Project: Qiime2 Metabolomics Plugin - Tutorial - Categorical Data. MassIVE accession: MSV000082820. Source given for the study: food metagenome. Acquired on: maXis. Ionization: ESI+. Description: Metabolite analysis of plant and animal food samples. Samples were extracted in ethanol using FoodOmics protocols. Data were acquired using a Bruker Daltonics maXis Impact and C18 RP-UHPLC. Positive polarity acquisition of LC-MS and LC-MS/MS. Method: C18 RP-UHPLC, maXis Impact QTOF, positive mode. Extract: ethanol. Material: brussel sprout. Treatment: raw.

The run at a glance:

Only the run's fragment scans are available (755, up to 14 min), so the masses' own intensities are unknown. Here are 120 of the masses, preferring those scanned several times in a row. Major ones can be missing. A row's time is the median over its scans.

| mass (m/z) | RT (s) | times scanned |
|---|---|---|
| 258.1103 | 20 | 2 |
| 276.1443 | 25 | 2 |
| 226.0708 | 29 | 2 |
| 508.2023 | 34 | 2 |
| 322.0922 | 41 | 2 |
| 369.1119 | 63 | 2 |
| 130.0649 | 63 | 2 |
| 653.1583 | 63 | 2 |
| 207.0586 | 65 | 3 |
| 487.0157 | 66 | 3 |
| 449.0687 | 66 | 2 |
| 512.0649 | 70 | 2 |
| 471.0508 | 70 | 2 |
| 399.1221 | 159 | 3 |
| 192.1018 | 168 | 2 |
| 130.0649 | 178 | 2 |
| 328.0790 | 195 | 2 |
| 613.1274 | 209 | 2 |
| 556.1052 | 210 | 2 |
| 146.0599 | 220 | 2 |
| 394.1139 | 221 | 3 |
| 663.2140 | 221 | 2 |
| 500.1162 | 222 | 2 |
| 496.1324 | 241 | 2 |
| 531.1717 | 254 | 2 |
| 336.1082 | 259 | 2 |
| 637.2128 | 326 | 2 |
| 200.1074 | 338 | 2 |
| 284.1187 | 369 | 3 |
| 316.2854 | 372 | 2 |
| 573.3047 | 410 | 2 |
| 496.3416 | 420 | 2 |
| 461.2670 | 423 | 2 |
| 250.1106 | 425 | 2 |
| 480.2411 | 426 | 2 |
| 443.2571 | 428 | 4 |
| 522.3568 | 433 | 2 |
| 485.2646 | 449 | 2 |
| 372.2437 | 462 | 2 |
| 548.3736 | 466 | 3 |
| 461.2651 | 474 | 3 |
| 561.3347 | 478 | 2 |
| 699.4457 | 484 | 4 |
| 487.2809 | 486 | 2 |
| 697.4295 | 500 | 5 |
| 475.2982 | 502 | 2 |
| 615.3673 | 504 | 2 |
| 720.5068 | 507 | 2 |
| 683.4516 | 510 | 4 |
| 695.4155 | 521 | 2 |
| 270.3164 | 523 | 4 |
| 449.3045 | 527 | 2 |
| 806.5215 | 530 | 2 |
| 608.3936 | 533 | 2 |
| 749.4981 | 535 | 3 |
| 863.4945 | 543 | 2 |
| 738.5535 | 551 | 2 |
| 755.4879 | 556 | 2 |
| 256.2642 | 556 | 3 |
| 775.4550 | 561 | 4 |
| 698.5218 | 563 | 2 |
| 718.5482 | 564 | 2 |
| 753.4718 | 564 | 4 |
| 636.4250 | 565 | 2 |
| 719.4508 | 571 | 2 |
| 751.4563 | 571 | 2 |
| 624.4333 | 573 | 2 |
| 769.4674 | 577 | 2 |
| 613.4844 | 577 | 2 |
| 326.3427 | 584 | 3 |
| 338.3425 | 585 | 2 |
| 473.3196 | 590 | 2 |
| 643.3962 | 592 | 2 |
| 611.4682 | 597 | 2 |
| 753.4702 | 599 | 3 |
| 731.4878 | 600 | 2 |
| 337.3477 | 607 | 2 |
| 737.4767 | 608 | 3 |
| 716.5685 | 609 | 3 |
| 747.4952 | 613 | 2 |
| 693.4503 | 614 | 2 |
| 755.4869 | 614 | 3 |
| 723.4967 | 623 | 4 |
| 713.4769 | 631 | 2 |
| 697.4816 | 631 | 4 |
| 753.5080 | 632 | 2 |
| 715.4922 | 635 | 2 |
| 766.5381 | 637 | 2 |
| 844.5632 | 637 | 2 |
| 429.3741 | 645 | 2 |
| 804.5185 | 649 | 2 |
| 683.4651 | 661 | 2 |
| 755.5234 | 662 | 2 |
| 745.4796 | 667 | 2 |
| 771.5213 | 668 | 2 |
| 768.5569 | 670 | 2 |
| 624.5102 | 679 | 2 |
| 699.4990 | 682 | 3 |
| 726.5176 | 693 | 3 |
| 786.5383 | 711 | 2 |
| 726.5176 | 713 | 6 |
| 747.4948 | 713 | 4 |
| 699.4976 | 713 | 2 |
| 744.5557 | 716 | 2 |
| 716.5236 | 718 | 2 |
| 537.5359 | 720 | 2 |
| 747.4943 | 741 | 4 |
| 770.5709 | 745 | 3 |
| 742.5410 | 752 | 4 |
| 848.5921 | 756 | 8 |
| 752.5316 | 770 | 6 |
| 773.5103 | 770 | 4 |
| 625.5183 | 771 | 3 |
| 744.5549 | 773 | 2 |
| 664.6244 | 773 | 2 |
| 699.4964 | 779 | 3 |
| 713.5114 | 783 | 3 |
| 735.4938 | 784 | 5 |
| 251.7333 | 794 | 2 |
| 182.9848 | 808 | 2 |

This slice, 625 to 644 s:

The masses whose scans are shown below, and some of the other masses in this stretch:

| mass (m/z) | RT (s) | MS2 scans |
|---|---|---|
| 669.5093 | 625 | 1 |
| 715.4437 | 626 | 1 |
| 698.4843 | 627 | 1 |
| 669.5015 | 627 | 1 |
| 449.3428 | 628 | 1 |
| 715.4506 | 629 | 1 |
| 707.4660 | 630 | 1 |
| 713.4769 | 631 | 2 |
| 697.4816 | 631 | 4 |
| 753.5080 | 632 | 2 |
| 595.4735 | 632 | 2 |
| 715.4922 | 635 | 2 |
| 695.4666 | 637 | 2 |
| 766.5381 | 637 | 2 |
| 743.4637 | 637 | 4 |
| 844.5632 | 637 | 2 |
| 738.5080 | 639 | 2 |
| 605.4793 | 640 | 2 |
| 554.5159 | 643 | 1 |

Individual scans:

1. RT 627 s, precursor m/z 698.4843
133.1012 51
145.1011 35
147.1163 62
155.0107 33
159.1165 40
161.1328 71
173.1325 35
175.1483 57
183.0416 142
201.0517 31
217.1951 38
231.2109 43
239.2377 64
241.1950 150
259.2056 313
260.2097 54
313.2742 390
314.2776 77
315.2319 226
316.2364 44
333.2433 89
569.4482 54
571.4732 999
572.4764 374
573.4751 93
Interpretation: Low-mass fragments fit 161.1328 C12H17+, 147.1163 C11H15+, 133.1012 C10H13+. Formula: undetermined. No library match.

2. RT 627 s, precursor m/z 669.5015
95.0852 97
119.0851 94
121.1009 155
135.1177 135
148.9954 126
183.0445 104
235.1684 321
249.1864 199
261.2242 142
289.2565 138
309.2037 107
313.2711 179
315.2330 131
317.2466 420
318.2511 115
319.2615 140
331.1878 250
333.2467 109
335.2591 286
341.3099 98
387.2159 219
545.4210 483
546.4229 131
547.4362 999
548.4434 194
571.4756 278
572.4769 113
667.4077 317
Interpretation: Low-mass fragments fit 135.1177 C10H15+, 121.1009 C9H13+, 119.0851 C9H11+, 95.0852 C7H11+. Formula: undetermined. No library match.

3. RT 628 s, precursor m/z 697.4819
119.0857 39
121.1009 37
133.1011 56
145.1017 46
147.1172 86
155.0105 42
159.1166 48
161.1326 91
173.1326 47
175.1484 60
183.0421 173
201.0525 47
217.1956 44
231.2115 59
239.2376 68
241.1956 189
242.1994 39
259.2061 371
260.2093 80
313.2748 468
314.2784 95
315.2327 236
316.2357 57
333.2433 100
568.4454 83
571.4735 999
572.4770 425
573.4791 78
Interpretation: C39H70O8P+; most likely C39H69O8P as [M+H]+. No structure assigned. This scan alone may not settle the call. Estimated probability 0.74.
Chance of each structure for C39H69O8P [M+H]+:
- CCC=CCC=CCC=CCC=CCCCCC(=O)OC(COC(=O)CCCCCCCCCCCCCCC)COP(=O)(O)OCC (24%)
- none of these (76%)

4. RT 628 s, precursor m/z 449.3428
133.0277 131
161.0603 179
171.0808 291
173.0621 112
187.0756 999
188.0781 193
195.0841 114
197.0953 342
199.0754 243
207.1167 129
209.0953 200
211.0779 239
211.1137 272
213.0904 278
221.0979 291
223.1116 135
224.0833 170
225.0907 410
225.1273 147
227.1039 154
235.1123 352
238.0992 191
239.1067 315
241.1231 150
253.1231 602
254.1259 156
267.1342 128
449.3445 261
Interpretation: Tentative composition C31H45O2+. Estimated probability 0.88.

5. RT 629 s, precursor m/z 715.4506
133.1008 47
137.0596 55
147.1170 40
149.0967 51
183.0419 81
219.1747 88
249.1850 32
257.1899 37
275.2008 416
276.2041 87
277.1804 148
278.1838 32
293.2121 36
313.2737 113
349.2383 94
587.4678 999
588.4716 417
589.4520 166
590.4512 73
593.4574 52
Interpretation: Low-mass fragments fit 149.0967 C10H13O+. Formula candidates: C36H69NaO10P+, score 0.27. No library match.

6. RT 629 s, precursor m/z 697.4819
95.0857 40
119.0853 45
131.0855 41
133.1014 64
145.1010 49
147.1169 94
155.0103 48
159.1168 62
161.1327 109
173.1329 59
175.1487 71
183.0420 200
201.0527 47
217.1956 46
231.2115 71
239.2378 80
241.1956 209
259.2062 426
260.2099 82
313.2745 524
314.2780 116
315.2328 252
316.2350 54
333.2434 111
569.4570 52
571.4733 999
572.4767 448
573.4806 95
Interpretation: C39H70O8P+; most likely C39H69O8P as [M+H]+. No structure assigned. Estimated probability 0.81. Likely class: Glycerophospholipids. This scan alone may not settle the call.
Chance of each structure for C39H69O8P [M+H]+:
- CCC=CCC=CCC=CCC=CCCCCC(=O)OC(COC(=O)CCCCCCCCCCCCCCC)COP(=O)(O)OCC (27%)
- CCC=CCC=CCC=CCC=CCCCCC(=O)OCC(COP(=O)(O)OCC)OC(=O)CCCCCCCCCCCCCCC (in silico) (3%)
- none of these (70%)

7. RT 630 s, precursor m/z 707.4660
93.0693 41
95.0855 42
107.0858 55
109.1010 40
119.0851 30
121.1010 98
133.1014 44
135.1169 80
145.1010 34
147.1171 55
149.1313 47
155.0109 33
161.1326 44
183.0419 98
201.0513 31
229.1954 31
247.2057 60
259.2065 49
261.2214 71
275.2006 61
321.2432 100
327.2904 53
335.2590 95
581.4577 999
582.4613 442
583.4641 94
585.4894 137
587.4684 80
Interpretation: Low-mass fragments fit 147.1171 C11H15+, 135.1169 C10H15+, 121.1010 C9H13+, 107.0858 C8H11+. Formula candidates: C40H68O8P+, score 0.23. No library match.

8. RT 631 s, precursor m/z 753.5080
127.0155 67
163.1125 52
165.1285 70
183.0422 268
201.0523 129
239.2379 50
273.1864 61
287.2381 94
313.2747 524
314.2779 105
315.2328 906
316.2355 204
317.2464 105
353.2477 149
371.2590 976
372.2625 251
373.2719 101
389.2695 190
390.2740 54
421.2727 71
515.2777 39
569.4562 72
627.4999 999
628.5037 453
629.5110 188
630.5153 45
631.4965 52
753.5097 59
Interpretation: Low-mass fragments fit 165.1285 C11H17O+, 163.1125 C11H15O+. Formula: undetermined. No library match.

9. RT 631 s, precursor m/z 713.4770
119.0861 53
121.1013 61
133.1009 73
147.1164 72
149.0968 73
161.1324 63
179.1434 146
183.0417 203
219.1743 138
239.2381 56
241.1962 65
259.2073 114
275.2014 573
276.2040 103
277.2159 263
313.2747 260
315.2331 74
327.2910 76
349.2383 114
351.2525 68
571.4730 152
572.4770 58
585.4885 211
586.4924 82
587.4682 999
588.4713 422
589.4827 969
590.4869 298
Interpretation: Low-mass fragments fit 161.1324 C12H17+, 149.0968 C10H13O+, 147.1164 C11H15+, 133.1009 C10H13+, 121.1013 C9H13+. Formula: undetermined. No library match.

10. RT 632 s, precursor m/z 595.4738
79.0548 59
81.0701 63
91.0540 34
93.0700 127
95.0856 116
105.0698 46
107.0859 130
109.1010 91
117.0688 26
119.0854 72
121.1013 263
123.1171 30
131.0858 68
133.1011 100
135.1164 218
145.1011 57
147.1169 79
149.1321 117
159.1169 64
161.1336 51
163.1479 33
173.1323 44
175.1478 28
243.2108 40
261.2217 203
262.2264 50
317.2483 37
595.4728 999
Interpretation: Level 4: C39H63O4+.

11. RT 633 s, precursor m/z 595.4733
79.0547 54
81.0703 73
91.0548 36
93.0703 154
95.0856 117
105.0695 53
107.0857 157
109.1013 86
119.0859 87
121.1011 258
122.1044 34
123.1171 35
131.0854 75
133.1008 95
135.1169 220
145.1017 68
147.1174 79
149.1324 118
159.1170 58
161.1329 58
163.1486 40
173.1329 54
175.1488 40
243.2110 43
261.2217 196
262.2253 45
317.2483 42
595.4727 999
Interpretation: The ion is best explained as C39H63O4+.

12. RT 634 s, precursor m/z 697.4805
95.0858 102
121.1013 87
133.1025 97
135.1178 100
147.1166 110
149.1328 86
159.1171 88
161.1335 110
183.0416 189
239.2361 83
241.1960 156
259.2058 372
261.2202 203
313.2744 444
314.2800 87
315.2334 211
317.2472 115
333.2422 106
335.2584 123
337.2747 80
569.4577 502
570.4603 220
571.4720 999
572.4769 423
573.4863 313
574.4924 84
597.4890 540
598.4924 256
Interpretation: C39H70O8P+; most likely C39H69O8P as [M+H]+. No structure assigned. Estimated probability 0.88. Likely class: Glycerophospholipids.

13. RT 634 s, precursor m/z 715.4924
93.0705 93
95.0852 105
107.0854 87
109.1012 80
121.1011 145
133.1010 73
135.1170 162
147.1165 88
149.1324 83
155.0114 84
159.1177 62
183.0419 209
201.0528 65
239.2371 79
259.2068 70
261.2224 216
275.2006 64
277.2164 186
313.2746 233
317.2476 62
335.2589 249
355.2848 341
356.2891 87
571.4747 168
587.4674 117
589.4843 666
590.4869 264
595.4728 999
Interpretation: Tentative composition C39H72O9P+. This ion alone may not settle the call. Estimated probability 0.77.

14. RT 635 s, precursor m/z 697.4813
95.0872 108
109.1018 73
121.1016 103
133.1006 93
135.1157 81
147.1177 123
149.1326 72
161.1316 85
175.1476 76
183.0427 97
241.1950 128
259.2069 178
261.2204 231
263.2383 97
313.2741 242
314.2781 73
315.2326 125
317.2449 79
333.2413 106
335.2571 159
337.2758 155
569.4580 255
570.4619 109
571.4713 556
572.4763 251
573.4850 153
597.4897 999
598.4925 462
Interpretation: C39H70O8P+; most likely C39H69O8P as [M+H]+. No structure assigned. Estimated probability 0.88. Likely class: Glycerophospholipids.

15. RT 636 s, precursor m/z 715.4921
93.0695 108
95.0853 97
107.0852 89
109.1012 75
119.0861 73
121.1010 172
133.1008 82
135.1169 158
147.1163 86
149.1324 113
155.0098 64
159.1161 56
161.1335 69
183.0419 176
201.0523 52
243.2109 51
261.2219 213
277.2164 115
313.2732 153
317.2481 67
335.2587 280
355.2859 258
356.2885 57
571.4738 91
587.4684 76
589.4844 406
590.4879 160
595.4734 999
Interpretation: Tentative composition C39H72O9P+. This ion alone may not settle the call. Estimated probability 0.65.

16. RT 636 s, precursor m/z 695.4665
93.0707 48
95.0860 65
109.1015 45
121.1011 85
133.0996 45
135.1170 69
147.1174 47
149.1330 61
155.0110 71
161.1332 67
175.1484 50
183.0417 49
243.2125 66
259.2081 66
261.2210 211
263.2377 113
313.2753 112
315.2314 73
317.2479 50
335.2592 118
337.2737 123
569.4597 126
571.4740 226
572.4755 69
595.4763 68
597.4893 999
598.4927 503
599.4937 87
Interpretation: Precursor loses H3PO4 to 597.4893. C39H68O8P+; most likely C39H67O8P as [M+H]+. No structure assigned. Estimated probability 0.89. Likely class: Glycerophospholipids. This scan alone may not settle the call.

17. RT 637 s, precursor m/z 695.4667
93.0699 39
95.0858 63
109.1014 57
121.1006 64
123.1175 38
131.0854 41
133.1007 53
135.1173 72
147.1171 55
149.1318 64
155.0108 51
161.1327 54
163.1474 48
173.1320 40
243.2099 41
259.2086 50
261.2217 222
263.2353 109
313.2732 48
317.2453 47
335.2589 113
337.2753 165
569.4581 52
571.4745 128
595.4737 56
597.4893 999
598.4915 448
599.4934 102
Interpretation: C39H68O8P+; most likely C39H67O8P as [M+H]+. No structure assigned. Estimated probability 0.95. Likely class: Glycerophospholipids.

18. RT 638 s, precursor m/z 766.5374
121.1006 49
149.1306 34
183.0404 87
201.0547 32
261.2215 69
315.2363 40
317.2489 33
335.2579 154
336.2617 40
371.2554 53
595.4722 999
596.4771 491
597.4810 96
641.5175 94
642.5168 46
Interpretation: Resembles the [M+H]+ spectrum of PE 36:6 (m/z 736.4912); the precursor differs by +C2H6. That gives C43H76NO8P ([M+H]+). The link is tentative.

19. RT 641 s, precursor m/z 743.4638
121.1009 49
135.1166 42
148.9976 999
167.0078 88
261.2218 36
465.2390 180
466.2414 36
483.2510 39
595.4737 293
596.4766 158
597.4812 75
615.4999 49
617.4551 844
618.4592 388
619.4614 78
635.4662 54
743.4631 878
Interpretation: [M+Na]+ of C41H69O8P; a weak lead is CCC=CCC=CCC=CCCCCCCCC(=O)OCC(COP(=O)(O)OCC)OC(=O)CCCCCCCC=CCC=CCC=CCC or something close to it. Estimated probability 0.51. Likely class: Glycerophospholipids.

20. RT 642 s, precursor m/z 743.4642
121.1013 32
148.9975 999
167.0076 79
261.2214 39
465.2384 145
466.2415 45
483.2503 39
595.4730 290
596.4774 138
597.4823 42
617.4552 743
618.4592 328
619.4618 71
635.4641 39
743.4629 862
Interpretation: [M+Na]+ of C41H69O8P; a weak lead is CCC=CCC=CCC=CCCCCCCCC(=O)OCC(COP(=O)(O)OCC)OC(=O)CCCCCCCC=CCC=CCC=CCC or something close to it. Estimated probability 0.52. Likely class: Glycerophospholipids.

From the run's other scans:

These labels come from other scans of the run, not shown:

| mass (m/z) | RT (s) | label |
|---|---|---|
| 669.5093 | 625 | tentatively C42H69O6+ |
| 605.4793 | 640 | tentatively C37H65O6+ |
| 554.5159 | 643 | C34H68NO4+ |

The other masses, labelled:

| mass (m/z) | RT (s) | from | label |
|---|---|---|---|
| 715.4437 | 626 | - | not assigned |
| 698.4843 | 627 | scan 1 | not assigned |
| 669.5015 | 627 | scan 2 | not assigned |
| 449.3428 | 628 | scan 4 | tentatively C31H45O2+ |
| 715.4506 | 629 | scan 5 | not assigned |
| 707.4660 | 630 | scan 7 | not assigned |
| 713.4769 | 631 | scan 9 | not assigned |
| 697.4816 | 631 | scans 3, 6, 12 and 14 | probably C39H69O8P [M+H]+ |
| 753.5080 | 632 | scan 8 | not assigned |
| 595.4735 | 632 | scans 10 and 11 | C39H63O4+ |
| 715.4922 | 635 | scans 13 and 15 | tentatively C39H72O9P+ |
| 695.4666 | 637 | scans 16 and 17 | probably C39H67O8P [M+H]+ |
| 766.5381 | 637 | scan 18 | probably C43H76NO8P [M+H]+ |
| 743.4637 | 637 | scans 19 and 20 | tentatively CCC=CCC=CCC=CCCCCCCCC(=O)OCC(COP(=O)(O)OCC)OC(=O)CCCCCCCC=CCC=CCC=CCC or an isomer, C41H69O8P [M+Na]+ |
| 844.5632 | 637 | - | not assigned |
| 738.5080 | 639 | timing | probably [M+NH4]+ of the molecule that gives 743.4637 (C41H69O8P) |

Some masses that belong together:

- At 637 s, 2 masses probably come from one molecule, tentatively CCC=CCC=CCC=CCCCCCCCC(=O)OCC(COP(=O)(O)OCC)OC(=O)CCCCCCCC=CCC=CCC=CCC or an isomer (C41H69O8P): 743.4637 [M+Na]+ and 738.5080 [M+NH4]+.